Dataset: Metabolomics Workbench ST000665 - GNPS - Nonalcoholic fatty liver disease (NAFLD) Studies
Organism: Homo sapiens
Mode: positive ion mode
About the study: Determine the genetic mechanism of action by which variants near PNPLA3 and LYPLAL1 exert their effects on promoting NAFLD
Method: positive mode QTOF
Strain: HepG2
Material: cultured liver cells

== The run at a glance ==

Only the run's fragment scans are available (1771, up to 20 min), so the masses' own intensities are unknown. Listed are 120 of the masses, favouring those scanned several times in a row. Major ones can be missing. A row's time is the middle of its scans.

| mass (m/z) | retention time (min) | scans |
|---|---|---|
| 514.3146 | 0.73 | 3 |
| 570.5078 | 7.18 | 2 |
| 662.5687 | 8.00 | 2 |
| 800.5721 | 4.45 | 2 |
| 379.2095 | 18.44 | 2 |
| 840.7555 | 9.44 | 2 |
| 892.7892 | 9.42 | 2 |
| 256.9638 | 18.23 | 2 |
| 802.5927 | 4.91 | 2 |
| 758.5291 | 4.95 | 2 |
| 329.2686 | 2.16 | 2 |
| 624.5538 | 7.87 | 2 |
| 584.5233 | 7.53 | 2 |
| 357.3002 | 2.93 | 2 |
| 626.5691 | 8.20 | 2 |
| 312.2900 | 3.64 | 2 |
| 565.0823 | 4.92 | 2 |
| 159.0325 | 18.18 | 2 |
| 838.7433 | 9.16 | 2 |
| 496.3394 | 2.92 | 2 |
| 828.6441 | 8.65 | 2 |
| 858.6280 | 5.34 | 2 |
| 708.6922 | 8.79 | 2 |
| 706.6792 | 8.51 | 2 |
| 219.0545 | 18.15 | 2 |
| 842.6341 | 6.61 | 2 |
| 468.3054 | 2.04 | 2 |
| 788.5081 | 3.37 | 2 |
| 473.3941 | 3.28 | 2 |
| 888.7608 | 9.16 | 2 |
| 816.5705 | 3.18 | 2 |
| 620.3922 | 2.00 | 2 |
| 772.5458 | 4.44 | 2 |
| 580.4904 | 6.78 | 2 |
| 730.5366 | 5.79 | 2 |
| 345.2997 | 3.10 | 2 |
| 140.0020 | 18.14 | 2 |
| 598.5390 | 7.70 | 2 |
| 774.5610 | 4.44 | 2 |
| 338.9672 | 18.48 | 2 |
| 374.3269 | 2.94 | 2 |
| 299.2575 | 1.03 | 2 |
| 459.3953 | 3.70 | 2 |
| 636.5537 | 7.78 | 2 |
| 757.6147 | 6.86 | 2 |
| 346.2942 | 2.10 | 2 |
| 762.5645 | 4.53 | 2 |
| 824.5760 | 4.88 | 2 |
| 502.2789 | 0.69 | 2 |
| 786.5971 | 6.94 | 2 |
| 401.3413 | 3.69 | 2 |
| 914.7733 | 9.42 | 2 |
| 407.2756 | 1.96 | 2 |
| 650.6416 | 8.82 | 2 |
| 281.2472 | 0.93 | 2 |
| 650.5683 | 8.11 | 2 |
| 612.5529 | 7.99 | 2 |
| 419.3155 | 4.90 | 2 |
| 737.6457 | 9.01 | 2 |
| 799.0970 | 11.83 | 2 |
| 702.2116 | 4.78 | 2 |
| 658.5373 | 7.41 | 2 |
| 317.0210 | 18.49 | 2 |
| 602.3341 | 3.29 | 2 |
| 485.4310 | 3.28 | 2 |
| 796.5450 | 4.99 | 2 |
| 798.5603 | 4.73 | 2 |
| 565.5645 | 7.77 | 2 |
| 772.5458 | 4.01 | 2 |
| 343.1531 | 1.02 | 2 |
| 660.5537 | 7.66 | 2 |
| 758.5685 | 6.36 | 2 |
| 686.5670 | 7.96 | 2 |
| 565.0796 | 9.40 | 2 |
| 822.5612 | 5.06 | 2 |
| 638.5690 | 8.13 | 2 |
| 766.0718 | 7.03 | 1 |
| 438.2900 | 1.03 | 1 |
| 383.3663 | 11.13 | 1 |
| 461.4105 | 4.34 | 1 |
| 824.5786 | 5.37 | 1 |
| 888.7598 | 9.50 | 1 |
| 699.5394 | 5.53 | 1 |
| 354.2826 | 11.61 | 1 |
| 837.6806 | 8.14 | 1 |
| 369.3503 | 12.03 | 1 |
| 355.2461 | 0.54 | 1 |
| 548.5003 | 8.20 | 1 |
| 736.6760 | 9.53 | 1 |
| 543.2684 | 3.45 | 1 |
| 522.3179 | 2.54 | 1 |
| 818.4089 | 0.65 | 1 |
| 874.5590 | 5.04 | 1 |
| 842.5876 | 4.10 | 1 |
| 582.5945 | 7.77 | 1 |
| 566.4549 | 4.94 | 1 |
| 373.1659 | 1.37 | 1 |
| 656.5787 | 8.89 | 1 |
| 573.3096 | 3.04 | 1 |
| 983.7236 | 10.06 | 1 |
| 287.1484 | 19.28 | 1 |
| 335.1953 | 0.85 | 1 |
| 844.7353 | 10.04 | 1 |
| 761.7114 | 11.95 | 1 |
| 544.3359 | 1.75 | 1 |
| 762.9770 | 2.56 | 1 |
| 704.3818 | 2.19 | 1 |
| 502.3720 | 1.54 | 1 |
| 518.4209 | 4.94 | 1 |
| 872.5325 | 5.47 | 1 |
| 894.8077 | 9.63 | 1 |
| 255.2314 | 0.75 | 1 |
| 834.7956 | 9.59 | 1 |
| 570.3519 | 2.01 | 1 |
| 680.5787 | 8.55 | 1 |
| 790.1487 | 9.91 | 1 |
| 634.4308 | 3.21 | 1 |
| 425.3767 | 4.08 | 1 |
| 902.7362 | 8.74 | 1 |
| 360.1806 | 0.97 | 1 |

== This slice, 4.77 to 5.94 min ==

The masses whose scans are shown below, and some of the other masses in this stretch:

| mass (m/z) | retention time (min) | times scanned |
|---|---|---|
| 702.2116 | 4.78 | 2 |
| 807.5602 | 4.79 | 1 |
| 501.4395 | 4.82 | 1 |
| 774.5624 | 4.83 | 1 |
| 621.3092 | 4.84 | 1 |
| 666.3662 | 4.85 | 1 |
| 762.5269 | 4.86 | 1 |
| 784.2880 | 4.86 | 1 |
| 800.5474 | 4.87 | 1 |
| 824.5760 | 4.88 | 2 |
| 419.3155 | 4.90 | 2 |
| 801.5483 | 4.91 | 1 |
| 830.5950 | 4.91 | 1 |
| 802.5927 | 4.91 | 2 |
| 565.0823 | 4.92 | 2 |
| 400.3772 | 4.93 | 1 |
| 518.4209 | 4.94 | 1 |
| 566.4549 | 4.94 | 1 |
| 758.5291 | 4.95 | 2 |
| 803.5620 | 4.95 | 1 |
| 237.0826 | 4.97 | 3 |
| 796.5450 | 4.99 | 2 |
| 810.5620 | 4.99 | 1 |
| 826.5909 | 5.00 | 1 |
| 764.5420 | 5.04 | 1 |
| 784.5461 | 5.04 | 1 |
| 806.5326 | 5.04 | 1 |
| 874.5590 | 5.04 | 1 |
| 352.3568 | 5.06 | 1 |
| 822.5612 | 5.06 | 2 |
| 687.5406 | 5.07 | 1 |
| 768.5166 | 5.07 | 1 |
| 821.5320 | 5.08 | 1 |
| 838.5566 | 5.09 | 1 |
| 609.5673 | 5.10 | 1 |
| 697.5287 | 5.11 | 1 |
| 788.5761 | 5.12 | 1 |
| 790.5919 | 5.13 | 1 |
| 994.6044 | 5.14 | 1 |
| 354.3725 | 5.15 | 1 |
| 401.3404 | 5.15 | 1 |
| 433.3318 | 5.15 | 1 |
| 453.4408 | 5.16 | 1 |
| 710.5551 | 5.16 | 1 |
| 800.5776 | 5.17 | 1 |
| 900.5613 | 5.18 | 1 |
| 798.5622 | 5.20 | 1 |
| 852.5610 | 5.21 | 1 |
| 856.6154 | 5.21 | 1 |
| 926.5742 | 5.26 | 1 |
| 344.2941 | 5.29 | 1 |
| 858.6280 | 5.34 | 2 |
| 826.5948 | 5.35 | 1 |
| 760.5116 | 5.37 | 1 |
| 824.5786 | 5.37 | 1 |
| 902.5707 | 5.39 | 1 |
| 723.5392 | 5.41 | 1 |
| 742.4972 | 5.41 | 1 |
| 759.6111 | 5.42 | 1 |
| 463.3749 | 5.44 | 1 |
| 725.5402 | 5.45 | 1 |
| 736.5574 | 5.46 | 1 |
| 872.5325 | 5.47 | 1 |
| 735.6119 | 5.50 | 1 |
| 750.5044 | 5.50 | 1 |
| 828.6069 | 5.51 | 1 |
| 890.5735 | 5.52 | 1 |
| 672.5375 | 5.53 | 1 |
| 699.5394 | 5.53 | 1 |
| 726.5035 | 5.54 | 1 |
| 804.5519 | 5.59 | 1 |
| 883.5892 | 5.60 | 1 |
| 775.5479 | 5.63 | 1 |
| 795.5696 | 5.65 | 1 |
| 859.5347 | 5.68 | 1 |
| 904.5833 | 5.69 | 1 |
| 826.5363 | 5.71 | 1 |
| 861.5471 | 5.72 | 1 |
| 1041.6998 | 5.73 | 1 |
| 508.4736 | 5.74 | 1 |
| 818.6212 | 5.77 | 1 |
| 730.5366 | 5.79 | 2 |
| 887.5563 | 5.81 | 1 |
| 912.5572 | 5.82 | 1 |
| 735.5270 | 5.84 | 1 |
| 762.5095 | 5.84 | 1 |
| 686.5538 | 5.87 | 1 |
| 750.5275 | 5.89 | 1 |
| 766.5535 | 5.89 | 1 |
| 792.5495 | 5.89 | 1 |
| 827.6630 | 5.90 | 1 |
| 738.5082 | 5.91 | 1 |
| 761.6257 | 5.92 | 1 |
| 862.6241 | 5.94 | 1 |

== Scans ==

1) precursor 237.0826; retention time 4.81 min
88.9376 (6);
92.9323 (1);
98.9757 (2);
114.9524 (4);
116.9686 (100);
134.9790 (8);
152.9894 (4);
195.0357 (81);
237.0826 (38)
Likely inorganic or metal-containing ion. (p = 0.93)

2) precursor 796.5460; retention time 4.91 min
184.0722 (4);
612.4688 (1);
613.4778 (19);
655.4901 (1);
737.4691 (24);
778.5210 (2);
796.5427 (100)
Tentatively the lipid PC 34:2;O (C42H80NO9P, [M+Na]+). This scan alone may not settle the call. (p = 0.55).
Peak formulas, by exact mass:
- 796.5427 C42H80NNaO9P+ precursor
- 737.4691 C39H71NaO9P+ (C3H9N lost)

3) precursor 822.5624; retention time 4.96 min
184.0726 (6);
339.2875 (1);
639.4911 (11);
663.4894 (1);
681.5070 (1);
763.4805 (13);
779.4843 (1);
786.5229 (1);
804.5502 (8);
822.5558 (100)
Tentative composition C44H82NNaO9P+. (p = 0.53).
Peak formulas, by exact mass:
- 822.5558 C44H82NNaO9P+ precursor
- 804.5502 C44H80NNaO8P+ (H2O lost)

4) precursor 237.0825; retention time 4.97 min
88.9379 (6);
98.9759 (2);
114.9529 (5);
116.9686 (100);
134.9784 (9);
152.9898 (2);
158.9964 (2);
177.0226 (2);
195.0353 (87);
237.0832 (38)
Likely inorganic or metal-containing ion. (p = 0.93)

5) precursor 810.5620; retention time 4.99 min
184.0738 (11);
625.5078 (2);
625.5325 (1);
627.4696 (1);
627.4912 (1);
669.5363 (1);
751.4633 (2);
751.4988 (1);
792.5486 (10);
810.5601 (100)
Tentative composition C45H81NO9P+. (p = 0.71).
Peak formulas, by exact mass:
- 810.5601 C45H81NO9P+ precursor
- 792.5486 C45H79NO8P+ (H2O lost)
- 627.4912 C40H68O3P+
- 625.5325 C38H74O4P+
- 184.0738 C5H15NO4P+

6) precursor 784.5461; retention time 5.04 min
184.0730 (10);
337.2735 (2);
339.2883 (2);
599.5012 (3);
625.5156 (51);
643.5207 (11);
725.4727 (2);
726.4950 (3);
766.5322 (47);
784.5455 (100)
Tentative composition C43H79NO9P+. (p = 0.87). Likely class: Glycerophospholipids.
Peak formulas, by exact mass:
- 784.5455 C43H79NO9P+ precursor
- 725.4727 C40H70O9P+ (C3H9N lost)
- 339.2883 C21H39O3+
- 337.2735 C21H37O3+
- 184.0730 C5H15NO4P+

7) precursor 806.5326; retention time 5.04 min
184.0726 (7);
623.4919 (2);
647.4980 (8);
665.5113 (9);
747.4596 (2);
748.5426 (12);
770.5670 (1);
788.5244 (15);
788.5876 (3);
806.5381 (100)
Tentative composition C45H77NO9P+. (p = 0.82). Likely class: Glycerophospholipids.
Peak formulas, by exact mass:
- 806.5381 C45H77NO9P+ precursor
- 788.5244 C45H75NO8P+ (H2O lost)
- 747.4596 C42H68O9P+ (C3H9N lost)
- 184.0726 C5H15NO4P+

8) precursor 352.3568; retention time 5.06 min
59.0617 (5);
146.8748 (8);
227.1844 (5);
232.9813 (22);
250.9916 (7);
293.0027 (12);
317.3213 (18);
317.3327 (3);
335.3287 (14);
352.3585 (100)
Neutral losses: H2O + NH3 to 317.3213. Fragments with one fitting formula: 59.0617 C2H7N2+. Formula: undetermined. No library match.

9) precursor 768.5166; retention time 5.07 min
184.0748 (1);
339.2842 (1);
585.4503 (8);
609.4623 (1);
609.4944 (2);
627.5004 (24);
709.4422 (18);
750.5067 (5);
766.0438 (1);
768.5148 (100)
Neutral losses: H2O to 750.5067, C2H8NO4P to 627.5004. Formula: undetermined. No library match.

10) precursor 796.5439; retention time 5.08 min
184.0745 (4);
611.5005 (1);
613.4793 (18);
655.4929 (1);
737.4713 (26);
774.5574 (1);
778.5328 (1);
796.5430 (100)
Likely the lipid PC 34:2;O (C42H80NO9P, [M+Na]+). This scan alone may not settle the call. (p = 0.74).
Peak formulas, by exact mass:
- 796.5430 C42H80NNaO9P+ precursor
- 737.4713 C39H71NaO9P+ (C3H9N lost)

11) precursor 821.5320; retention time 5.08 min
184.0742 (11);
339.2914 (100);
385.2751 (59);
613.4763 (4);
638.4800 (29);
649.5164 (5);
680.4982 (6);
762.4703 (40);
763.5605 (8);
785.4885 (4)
Tentative composition C46H78O10P+.
Peak formulas, by exact mass:
- 339.2914 C21H39O3+

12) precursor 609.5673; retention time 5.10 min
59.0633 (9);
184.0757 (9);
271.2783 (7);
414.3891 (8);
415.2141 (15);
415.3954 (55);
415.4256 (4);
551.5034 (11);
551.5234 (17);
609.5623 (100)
Formula candidates: C41H73N2O+ 0.14. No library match.

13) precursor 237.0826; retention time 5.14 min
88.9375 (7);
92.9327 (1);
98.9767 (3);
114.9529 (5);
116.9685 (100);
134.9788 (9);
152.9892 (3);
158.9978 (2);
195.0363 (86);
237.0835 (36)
Likely inorganic or metal-containing ion. (p = 0.93)

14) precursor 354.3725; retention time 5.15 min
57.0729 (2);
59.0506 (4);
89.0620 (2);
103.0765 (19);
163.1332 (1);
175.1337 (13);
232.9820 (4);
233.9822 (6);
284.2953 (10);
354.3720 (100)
Likely formula C23H47NO ([M+H]+, ion C23H48NO+).

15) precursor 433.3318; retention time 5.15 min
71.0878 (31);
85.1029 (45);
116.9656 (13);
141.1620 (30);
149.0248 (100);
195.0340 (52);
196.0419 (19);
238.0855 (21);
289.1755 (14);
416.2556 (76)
Formula: undetermined. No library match.

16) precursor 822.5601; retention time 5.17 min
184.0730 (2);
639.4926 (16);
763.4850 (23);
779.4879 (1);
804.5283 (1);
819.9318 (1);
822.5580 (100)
Likely formula C44H82NO9P ([M+Na]+, ion C44H82NNaO9P+). (p = 0.87). Likely class: Glycerophospholipids.
Peak formulas, by exact mass:
- 822.5580 C44H82NNaO9P+ precursor
- 763.4850 C41H73NaO9P+ (C3H9N lost)

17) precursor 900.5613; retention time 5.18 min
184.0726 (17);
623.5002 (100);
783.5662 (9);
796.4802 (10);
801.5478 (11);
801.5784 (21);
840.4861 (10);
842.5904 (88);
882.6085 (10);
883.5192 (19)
Tentative composition C47H83NO13P+. The call may need more than this one scan.

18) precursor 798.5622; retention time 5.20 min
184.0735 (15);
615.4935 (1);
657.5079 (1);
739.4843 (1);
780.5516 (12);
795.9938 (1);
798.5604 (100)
Likely the lipid PC 36:4;O (C44H80NO9P, [M+H]+). (p = 0.82).
Peak formulas, by exact mass:
- 798.5604 C44H81NO9P+ precursor
- 780.5516 C44H79NO8P+ (H2O lost)
- 615.4935 C39H68O3P+
- 184.0735 C5H15NO4P+

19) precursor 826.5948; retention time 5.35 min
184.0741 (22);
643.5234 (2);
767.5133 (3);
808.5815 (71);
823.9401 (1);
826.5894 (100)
Tentative composition C46H85NO9P+. This scan alone may not settle the call. (p = 0.54).
Peak formulas, by exact mass:
- 826.5894 C46H85NO9P+ precursor
- 808.5815 C46H83NO8P+ (H2O lost)
- 184.0741 C5H15NO4P+

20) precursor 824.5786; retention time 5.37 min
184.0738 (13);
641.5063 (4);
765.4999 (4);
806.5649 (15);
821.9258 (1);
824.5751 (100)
Tentatively the lipid PC 38:5;O (C46H82NO9P, [M+H]+). (p = 0.58).
Peak formulas, by exact mass:
- 824.5751 C46H83NO9P+ precursor
- 806.5649 C46H81NO8P+ (H2O lost)
- 641.5063 C41H70O3P+
- 184.0738 C5H15NO4P+

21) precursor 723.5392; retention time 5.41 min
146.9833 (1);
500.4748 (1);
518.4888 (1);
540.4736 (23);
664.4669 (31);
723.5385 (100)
Tentatively the lipid SM 34:2;O2 (C39H77N2O6P, [M+Na]+). (p = 0.55).
Peak formulas, by exact mass:
- 723.5385 C39H77N2NaO6P+ precursor
- 664.4669 C36H68NNaO6P+ (C3H9N lost)

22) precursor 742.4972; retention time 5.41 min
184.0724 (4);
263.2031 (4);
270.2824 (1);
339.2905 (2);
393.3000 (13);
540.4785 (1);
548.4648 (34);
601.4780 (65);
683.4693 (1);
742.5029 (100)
Tentative composition C40H73NO9P+. (p = 0.76).
Peak formulas, by exact mass:
- 742.5029 C40H73NO9P+ precursor
- 601.4780 C38H66O3P+
- 393.3000 C24H41O4+
- 263.2031 C17H27O2+
- 184.0724 C5H15NO4P+

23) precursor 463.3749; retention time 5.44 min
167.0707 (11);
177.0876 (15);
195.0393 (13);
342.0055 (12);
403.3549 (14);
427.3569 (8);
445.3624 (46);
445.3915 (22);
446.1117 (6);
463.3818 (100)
Tentative composition C29H51O4+.

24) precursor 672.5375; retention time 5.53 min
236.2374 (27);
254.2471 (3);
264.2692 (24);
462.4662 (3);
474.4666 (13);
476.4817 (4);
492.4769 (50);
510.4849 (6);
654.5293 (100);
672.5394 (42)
Likely the lipid HexCer 32:1;O2 (C38H73NO8, [M+H]+). (p = 0.78).
Peak formulas, by exact mass:
- 672.5394 C38H74NO8+ precursor
- 654.5293 C38H72NO7+ (H2O lost)
- 510.4849 C32H64NO3+
- 492.4769 C32H62NO2+
- 474.4666 C32H60NO+
- 264.2692 C18H34N+
- 236.2374 C16H30N+

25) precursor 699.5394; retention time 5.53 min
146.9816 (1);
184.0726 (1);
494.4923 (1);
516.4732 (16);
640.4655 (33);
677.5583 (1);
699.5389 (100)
Likely formula C37H77N2O6P ([M+Na]+, ion C37H77N2NaO6P+). (p = 0.96).
Peak formulas, by exact mass:
- 699.5389 C37H77N2NaO6P+ precursor
- 640.4655 C34H68NNaO6P+ (C3H9N lost)
- 494.4923 C32H64NO2+

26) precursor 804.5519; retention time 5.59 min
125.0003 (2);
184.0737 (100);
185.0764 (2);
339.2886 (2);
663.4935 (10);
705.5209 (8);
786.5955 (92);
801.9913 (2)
Tentative composition C44H80NNaO8P+. (p = 0.75) Likely class: Glycerophospholipids.

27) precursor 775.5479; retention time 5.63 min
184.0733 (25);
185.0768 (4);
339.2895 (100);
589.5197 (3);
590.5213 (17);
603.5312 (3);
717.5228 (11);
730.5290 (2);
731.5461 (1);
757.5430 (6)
Tentative composition C42H80O10P+.
Peak formulas, by exact mass:
- 757.5430 C42H78O9P+ (H2O lost)
- 339.2895 C21H39O3+

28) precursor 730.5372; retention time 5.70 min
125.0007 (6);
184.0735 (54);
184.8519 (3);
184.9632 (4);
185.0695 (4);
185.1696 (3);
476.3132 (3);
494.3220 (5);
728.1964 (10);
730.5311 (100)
phosphatidylcholine; PC 32:2; C40H76NO8P; [M+H]+.
Peak formulas, by exact mass:
- 730.5311 C40H77NO8P+ precursor
- 494.3220 C24H49NO7P+
- 476.3132 C24H47NO6P+
- 184.0735 C5H15NO4P+
- 125.0007 C2H6O4P+

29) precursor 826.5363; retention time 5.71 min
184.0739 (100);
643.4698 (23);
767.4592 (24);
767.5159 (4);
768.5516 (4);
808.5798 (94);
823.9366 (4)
Tentative composition C46H78NNaO8P+. This scan alone may not settle the call. (p = 0.82).
Peak formulas, by exact mass:
- 767.4592 C43H69NaO8P+ (C3H9N lost)

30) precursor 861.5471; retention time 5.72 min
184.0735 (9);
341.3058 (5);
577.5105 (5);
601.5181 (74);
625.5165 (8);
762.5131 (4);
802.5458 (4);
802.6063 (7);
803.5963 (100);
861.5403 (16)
Tentative composition C45H82O13P+.

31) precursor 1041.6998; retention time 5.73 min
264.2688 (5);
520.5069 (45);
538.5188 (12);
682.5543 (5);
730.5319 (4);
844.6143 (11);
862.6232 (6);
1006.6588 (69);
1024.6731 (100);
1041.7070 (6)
Likely formula C52H97NO18 ([M+NH4]+, ion C52H101N2O18+).

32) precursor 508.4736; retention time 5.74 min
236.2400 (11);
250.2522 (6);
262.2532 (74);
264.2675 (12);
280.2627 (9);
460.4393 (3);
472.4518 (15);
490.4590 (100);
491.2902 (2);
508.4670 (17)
Tentative composition C32H62NO3+. This scan alone may not settle the call. (p = 0.73).
Peak formulas, by exact mass:
- 490.4590 C32H60NO2+ (H2O lost)
- 472.4518 C32H58NO+ (2 H2O lost)
- 280.2627 C18H34NO+
- 264.2675 C18H34N+
- 262.2532 C18H32N+
- 250.2522 C17H32N+

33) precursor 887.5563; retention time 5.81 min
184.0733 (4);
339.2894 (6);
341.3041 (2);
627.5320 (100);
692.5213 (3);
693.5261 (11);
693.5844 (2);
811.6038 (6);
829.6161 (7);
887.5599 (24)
Tentatively the lipid PI 38:4 (C47H83O13P, [M+H]+). (p = 0.58).
Peak formulas, by exact mass:
- 887.5599 C47H84O13P+ precursor
- 339.2894 C21H39O3+

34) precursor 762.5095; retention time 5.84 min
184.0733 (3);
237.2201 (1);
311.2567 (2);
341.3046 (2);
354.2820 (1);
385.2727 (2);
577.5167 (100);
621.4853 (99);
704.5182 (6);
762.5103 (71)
Tentative composition C43H73NO8P+. This scan alone may not settle the call. (p = 0.63)

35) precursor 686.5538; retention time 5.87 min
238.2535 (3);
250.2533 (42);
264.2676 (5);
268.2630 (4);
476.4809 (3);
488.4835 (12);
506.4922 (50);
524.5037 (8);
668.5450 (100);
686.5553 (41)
Tentatively the lipid HexCer 33:1;O2 (C39H75NO8, [M+H]+). (p = 0.57).
Peak formulas, by exact mass:
- 686.5553 C39H76NO8+ precursor
- 668.5450 C39H74NO7+ (H2O lost)
- 524.5037 C33H66NO3+
- 506.4922 C33H64NO2+
- 488.4835 C33H62NO+
- 268.2630 C17H34NO+
- 264.2676 C18H34N+
- 250.2533 C17H32N+

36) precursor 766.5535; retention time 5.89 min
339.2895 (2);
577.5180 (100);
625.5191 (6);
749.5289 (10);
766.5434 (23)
Likely formula C40H77O10P ([M+NH4]+, ion C40H81NO10P+). (p = 0.87). Likely class: Glycerophospholipids.
Peak formulas, by exact mass:
- 749.5289 C40H78O10P+ (NH3 lost)
- 625.5191 C34H74O7P+
- 577.5180 C37H69O4+

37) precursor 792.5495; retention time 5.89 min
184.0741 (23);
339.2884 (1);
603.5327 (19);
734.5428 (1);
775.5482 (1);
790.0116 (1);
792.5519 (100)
Tentative composition C45H79NO8P+. This scan alone may not settle the call. (p = 0.73).
Peak formulas, by exact mass:
- 792.5519 C45H79NO8P+ precursor
- 339.2884 C21H39O3+
- 184.0741 C5H15NO4P+

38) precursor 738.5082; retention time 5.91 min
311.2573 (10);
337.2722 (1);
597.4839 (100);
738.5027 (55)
Composition C41H73NO8P+; not identified further. This scan alone may not settle the call.

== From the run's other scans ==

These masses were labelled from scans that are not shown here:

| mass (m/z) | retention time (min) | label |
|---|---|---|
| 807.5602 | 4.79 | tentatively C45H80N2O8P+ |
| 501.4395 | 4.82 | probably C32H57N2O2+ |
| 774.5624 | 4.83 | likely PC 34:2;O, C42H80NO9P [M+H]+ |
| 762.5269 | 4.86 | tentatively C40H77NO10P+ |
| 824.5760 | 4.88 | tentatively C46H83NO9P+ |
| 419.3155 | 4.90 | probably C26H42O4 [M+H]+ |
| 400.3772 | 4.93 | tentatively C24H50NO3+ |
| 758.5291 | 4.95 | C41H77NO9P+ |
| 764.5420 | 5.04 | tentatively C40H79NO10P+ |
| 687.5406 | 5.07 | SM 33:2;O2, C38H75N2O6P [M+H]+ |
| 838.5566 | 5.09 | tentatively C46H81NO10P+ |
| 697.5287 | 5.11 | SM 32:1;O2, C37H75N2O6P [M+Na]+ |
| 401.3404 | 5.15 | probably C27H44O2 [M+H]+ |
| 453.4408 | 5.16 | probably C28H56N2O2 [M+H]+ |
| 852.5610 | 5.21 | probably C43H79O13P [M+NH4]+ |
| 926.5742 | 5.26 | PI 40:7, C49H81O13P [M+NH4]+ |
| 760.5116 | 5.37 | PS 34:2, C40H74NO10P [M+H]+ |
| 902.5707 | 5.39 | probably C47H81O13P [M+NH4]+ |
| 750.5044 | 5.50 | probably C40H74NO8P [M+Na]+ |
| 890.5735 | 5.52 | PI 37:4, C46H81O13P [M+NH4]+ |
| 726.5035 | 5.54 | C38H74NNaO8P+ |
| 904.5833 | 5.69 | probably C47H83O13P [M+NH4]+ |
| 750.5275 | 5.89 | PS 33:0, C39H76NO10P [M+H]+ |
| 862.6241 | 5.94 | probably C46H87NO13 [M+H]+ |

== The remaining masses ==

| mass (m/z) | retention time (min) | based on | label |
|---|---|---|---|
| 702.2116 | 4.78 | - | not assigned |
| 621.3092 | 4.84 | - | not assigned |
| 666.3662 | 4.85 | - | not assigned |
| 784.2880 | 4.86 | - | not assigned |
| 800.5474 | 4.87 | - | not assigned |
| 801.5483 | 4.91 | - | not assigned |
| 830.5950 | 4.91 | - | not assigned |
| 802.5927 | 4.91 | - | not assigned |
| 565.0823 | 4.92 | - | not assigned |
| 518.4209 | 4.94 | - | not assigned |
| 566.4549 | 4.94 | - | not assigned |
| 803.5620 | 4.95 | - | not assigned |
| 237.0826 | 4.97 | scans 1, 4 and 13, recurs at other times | probably an inorganic or metal-containing ion (perhaps background, or a peak's tail) |
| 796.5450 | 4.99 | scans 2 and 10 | likely PC 34:2;O, C42H80NO9P [M+Na]+ |
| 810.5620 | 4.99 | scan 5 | tentatively C45H81NO9P+ |
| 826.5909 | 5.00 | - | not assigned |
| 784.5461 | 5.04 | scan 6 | tentatively C43H79NO9P+ |
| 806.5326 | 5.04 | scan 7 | tentatively C45H77NO9P+ |
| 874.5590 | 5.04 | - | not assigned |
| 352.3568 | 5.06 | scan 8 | not assigned |
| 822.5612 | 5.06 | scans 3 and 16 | probably C44H82NO9P [M+Na]+ |
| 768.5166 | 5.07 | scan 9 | not assigned |
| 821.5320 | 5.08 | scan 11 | tentatively C46H78O10P+ |
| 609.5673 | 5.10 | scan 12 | not assigned |
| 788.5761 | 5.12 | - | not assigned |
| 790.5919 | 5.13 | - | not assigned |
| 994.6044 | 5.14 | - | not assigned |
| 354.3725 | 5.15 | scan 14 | probably C23H47NO [M+H]+ |
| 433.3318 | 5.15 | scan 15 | not assigned |
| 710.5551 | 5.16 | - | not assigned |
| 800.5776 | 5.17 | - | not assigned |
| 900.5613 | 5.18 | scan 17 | tentatively C47H83NO13P+ |
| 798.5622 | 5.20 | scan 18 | likely PC 36:4;O, C44H80NO9P [M+H]+ |
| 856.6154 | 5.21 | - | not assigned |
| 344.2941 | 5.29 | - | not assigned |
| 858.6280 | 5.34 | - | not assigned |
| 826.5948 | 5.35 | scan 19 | tentatively C46H85NO9P+ |
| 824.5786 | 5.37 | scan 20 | tentatively PC 38:5;O, C46H82NO9P [M+H]+ |
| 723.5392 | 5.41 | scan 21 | tentatively SM 34:2;O2, C39H77N2O6P [M+Na]+ |
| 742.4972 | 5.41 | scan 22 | tentatively C40H73NO9P+ |
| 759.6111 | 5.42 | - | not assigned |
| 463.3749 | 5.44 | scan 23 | tentatively C29H51O4+ |
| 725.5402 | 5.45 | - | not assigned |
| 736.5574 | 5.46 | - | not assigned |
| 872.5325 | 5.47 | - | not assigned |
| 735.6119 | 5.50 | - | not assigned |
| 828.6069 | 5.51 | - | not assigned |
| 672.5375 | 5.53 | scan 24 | likely HexCer 32:1;O2, C38H73NO8 [M+H]+ |
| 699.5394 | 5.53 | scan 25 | probably C37H77N2O6P [M+Na]+ |
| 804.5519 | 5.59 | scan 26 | tentatively C44H80NNaO8P+ |
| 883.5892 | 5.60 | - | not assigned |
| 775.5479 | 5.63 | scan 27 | tentatively C42H80O10P+ |
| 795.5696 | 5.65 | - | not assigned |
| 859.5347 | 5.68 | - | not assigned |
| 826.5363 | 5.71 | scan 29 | tentatively C46H78NNaO8P+ |
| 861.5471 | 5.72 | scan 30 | tentatively C45H82O13P+ |
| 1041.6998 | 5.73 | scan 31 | probably C52H97NO18 [M+NH4]+ |
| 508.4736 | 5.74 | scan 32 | tentatively C32H62NO3+ |
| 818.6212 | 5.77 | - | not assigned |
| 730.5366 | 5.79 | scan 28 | PC 32:2, C40H76NO8P [M+H]+ |
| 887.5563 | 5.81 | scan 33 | tentatively PI 38:4, C47H83O13P [M+H]+ |
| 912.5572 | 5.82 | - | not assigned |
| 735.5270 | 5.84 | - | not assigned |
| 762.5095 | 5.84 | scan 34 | tentatively C43H73NO8P+ |
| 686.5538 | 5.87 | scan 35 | tentatively HexCer 33:1;O2, C39H75NO8 [M+H]+ |
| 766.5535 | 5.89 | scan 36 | probably C40H77O10P [M+NH4]+ |
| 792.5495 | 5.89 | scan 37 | tentatively C45H79NO8P+ |
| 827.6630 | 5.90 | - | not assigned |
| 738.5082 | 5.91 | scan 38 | probably C41H73NO8P+ |
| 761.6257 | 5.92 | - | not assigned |